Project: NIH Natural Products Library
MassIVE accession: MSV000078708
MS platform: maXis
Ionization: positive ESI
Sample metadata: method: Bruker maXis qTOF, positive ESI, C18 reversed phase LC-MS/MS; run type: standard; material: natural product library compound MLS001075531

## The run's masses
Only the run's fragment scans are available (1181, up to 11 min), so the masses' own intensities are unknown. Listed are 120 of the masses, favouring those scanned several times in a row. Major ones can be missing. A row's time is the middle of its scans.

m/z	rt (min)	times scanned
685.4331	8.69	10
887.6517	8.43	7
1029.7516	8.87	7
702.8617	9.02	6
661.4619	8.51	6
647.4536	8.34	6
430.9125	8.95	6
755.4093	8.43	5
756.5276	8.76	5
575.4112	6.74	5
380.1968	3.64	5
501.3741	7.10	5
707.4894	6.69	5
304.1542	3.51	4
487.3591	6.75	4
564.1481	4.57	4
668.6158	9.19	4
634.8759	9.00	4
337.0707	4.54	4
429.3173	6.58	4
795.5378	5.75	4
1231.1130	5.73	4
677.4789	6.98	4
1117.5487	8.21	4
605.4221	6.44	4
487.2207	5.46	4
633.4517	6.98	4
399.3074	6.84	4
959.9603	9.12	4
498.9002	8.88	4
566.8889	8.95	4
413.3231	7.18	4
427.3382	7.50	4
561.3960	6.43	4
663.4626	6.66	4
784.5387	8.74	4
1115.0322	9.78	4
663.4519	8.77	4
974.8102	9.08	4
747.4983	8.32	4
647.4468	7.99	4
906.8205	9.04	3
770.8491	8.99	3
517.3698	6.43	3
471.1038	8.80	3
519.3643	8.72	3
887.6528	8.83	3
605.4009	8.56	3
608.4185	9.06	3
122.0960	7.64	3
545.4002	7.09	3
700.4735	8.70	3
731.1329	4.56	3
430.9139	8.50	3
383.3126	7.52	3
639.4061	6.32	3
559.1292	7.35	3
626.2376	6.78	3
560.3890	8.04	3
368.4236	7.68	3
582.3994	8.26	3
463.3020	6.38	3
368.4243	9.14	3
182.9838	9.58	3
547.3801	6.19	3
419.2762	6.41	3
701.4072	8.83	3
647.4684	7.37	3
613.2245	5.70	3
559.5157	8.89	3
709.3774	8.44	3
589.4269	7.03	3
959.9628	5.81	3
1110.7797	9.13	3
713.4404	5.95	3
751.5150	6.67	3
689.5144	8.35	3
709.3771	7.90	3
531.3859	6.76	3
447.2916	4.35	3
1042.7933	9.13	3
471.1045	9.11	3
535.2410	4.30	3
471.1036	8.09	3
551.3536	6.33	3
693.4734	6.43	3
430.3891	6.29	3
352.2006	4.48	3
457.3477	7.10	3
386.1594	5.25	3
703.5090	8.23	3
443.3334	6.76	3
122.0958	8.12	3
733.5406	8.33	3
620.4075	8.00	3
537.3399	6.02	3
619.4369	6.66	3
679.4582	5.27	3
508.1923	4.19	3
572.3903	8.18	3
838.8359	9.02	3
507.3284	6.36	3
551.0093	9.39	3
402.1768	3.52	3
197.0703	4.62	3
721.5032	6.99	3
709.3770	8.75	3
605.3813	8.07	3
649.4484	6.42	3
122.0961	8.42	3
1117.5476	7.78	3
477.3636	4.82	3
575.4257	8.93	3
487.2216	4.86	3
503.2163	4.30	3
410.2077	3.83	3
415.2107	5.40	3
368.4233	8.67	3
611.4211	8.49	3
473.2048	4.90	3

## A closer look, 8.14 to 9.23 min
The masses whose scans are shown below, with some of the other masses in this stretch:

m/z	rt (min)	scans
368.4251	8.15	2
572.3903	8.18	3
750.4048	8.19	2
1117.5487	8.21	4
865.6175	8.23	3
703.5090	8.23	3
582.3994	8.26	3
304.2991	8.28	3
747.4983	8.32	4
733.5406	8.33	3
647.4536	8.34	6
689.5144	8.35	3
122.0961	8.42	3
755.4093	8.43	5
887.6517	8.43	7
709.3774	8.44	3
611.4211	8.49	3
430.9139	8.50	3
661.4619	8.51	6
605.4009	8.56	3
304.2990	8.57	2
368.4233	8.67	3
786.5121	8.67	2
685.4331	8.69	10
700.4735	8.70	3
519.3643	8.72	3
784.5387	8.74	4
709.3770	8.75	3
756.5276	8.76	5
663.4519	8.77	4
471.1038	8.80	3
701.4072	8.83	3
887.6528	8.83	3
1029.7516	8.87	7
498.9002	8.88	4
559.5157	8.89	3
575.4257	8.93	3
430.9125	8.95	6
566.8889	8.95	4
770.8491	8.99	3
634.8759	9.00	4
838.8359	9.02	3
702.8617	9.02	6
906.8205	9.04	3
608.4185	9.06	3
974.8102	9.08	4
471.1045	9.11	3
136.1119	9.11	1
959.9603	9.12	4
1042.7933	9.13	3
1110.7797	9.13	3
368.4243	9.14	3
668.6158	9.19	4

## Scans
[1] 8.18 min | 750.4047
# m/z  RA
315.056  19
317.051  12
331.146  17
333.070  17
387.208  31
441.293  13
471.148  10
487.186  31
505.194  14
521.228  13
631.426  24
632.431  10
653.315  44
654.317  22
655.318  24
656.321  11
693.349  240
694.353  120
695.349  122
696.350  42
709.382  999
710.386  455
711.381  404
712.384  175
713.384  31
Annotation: Ranked ion formulas (unconfirmed): C39H60NO13+, score 0.12.

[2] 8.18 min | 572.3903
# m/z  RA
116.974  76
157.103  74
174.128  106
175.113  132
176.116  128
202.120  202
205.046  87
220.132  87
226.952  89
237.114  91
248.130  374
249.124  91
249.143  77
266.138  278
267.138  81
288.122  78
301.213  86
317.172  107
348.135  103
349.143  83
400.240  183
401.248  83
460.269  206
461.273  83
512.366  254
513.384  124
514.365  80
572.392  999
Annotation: Unassigned.

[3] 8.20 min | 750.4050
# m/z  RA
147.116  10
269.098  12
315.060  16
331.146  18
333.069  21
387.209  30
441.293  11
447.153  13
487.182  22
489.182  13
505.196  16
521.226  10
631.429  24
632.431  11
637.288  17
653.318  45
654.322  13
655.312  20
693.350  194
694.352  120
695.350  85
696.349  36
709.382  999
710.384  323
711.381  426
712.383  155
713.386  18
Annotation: Ranked ion formulas (unconfirmed): C39H60NO13+, score 0.21. Losses from the precursor: C4H8 to 694.352.

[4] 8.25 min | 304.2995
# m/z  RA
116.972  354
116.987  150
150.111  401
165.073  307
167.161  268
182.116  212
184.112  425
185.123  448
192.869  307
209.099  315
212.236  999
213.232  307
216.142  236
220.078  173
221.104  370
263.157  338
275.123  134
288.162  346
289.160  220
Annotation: [M]+ of C21H38N; a weak lead is Benzododecinium, CCCCCCCCCCCC[N+](C)(C)Cc1ccccc1 or something close to it. Much of the strong signal is not assigned to this ion.

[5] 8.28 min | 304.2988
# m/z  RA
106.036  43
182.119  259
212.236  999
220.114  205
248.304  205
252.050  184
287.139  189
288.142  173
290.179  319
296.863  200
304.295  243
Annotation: The ion is C21H38N+. Much of the strong signal is not assigned to this ion.

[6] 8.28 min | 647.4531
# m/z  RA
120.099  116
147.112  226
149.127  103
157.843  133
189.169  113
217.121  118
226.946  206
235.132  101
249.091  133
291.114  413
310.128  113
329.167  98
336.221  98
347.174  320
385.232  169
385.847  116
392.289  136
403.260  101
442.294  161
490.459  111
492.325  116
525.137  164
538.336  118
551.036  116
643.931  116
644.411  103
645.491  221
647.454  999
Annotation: Unknown.

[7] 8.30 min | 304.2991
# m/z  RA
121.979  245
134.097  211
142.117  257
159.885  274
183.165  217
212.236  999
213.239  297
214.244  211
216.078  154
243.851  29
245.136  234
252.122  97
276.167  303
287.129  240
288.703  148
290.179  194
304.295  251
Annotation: [M]+ of C21H38N; a weak lead is Benzododecinium, CCCCCCCCCCCC[N+](C)(C)Cc1ccccc1 or something close to it. Much of the strong signal is not assigned to this ion.

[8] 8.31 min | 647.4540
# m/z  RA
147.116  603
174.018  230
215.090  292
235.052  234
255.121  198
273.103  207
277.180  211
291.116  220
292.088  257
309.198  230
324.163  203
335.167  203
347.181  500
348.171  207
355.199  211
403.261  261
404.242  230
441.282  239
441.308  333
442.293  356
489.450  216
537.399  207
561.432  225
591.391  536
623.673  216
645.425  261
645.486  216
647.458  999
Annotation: Best ion formula, uncertain: C42H64O3P+. This scan alone may not settle the call.

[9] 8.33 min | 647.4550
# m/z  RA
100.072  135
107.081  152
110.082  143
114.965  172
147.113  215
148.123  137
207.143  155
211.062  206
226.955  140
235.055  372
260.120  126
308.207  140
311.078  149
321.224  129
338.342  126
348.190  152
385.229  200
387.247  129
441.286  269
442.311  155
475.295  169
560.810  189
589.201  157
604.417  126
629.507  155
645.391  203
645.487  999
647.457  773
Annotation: Best ion formula, uncertain: C42H64O3P+. This scan alone may not settle the call. Much of the strong signal is not assigned to this ion.

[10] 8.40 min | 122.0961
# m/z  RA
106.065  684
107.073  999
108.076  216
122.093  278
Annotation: Tentatively N,N-Dimethylaniline, CN(C)c1ccccc1 (C8H11N, [M+H]+).
Candidates for C8H11N [M+H]+, with the chance of each:
- 0.65 N,N-Dimethylaniline, CN(C)c1ccccc1
- 0.35 something else
Annotated peaks:
- 106.065: C7H8N+ (CH4 lost)

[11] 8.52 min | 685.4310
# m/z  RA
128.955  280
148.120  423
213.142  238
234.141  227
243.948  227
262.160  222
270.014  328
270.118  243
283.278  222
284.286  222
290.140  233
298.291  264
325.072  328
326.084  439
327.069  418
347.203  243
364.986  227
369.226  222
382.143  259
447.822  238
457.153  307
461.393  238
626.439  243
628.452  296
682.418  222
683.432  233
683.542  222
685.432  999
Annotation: Best ion formula, uncertain: C42H63NaO4P+. This ion alone may not settle the call. Much of the strong signal is not assigned to this ion.

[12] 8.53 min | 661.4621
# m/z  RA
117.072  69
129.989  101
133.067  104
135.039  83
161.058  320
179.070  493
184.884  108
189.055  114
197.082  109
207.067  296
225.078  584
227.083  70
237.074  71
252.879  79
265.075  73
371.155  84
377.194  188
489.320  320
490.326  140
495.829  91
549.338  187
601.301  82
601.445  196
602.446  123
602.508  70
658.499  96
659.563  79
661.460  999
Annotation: Ranked ion formulas (unconfirmed): C37H66NaO8+, score 0.12. Losses from the precursor: C2H4O2 to 601.445.

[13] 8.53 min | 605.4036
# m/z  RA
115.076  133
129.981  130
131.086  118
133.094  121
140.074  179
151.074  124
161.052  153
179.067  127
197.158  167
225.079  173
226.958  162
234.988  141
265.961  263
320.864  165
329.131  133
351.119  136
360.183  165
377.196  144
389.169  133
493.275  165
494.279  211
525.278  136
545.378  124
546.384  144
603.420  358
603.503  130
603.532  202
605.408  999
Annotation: Best ion formula, uncertain: C33H58NaO8+. This scan alone may not settle the call. Much of the strong signal is not assigned to this ion.

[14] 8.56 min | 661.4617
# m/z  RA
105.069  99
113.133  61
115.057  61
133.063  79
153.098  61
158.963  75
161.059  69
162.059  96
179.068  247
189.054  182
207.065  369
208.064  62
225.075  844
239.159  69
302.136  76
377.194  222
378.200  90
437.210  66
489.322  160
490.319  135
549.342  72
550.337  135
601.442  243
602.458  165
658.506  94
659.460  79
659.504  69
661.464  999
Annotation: Losses from the precursor: C2H4O2 to 601.442.

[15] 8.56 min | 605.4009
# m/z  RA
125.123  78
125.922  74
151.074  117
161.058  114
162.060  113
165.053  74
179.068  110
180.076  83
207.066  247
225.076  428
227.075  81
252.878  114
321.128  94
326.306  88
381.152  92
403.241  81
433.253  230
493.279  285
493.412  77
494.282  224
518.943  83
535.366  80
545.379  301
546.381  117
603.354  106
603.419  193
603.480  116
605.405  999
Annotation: Ion C33H58NaO8+, likely [M+Na]+ of C33H58O8; structure open. This scan alone may not settle the call.
Annotated peaks:
- 179.068: C8H12NaO3+
- 227.075: C7H15O8+
- 381.152: C17H26NaO8+
- 433.253: C23H38NaO6+ (C10H20O2 lost)
- 493.279: C25H42NaO8+ (C8H16 lost)
- 545.379: C31H54NaO6+ (C2H4O2 lost)
- 605.405: C33H58NaO8+ precursor

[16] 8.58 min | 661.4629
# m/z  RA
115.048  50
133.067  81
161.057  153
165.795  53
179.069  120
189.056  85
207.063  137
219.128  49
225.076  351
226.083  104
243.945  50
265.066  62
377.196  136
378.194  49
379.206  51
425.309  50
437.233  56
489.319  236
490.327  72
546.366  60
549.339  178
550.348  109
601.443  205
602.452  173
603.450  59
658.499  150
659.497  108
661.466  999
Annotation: Losses from the precursor: C2H4O2 to 601.443.

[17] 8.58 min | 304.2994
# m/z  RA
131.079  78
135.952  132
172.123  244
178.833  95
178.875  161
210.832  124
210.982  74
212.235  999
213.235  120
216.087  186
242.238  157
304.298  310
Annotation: Best ion formula, uncertain: C21H38N+. Much of the strong signal is not assigned to this ion.

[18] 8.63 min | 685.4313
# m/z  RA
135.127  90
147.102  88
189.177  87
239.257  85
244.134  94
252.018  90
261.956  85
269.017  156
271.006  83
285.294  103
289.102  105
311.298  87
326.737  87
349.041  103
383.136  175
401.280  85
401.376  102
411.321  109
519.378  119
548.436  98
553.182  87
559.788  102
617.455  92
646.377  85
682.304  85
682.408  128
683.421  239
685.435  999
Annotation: Best ion formula, uncertain: C42H63NaO4P+. This ion alone may not settle the call.

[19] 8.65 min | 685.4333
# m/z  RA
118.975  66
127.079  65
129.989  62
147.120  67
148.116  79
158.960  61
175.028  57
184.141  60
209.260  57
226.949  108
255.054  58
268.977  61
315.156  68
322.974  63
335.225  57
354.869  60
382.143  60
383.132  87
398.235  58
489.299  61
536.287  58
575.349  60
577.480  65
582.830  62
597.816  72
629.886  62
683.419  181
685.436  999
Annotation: Best ion formula, uncertain: C42H63NaO4P+. This ion alone may not settle the call.

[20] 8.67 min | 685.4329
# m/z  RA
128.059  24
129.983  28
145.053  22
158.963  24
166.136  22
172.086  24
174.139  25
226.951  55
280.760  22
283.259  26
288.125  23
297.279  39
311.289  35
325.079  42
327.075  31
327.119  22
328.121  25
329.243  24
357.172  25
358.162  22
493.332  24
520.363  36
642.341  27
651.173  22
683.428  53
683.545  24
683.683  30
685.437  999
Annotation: The ion is C42H63NaO4P+. This ion alone may not settle the call.

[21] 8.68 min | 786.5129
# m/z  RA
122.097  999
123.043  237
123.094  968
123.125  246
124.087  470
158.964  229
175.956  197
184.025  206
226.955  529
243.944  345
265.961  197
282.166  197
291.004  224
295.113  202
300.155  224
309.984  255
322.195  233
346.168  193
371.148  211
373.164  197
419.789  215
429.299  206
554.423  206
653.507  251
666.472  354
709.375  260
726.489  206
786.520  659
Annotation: Losses from the precursor: C2H4O2 to 726.489.

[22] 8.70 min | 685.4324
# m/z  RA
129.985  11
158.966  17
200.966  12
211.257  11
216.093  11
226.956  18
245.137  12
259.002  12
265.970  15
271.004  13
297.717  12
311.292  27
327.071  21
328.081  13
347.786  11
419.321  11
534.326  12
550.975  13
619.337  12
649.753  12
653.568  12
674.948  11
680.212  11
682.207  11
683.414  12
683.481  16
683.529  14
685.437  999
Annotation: The ion is C42H63NaO4P+. This ion alone may not settle the call.

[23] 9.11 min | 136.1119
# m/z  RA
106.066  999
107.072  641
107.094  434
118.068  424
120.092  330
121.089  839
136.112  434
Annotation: The ion is C9H14N+.
Annotated peaks:
- 106.066: C7H8N+ (C2H6 lost)
- 136.112: C9H14N+ precursor

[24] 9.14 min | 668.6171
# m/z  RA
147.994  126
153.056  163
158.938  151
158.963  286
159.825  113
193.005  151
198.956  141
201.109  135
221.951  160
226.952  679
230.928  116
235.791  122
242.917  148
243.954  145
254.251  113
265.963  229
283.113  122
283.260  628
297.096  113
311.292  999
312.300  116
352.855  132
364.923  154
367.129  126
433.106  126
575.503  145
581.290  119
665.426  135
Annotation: Best ion formula, uncertain: C41H82NO5+. Much of the strong signal is not assigned to this ion.

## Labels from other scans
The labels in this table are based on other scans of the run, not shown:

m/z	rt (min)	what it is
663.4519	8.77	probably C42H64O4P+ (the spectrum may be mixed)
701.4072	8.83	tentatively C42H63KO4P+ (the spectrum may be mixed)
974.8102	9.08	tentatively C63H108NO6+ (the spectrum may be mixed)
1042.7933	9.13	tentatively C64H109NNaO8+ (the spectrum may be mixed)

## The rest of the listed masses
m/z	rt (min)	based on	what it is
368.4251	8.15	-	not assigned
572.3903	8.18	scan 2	not assigned
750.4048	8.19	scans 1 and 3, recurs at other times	not assigned (perhaps background, or a peak's tail)
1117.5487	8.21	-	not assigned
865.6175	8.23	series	likely a PEG-type polymer or detergent, in a series 44.026 Da apart in neutral mass
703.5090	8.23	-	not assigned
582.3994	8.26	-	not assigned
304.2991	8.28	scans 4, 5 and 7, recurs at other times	tentatively Benzododecinium or an isomer, C21H38N [M]+ (the spectrum may be mixed), usually a lab contaminant (perhaps background, or a peak's tail)
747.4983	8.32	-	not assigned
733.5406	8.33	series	likely a PEG-type polymer or detergent, in a series 44.026 Da apart in neutral mass
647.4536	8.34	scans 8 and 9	tentatively C42H64O3P+
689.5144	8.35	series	likely a PEG-type polymer or detergent, in a series 44.026 Da apart in neutral mass
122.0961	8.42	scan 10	tentatively N,N-Dimethylaniline, C8H11N [M+H]+, usually a lab contaminant
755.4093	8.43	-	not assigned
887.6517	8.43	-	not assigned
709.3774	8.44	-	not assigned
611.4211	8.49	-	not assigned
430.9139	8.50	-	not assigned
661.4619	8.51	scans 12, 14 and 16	not assigned
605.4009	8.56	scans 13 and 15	probably C33H58O8 [M+Na]+
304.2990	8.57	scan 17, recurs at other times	tentatively C21H38N+ (the spectrum may be mixed) (perhaps background, or a peak's tail)
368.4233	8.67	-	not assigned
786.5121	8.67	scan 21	not assigned
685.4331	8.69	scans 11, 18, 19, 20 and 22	tentatively C42H63NaO4P+ (the spectrum may be mixed)
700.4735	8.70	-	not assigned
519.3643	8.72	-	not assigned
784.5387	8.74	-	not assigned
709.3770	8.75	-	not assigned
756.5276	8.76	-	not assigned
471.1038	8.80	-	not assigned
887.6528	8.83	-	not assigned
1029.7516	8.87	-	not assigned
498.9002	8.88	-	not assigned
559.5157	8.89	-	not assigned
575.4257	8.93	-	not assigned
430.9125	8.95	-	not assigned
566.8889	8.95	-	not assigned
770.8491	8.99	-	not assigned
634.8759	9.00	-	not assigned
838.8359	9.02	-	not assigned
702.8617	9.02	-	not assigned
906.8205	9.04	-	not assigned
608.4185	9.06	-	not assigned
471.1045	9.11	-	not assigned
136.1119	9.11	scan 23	C9H14N+
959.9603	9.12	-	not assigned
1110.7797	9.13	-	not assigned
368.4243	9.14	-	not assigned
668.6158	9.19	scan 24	tentatively C41H82NO5+ (the spectrum may be mixed)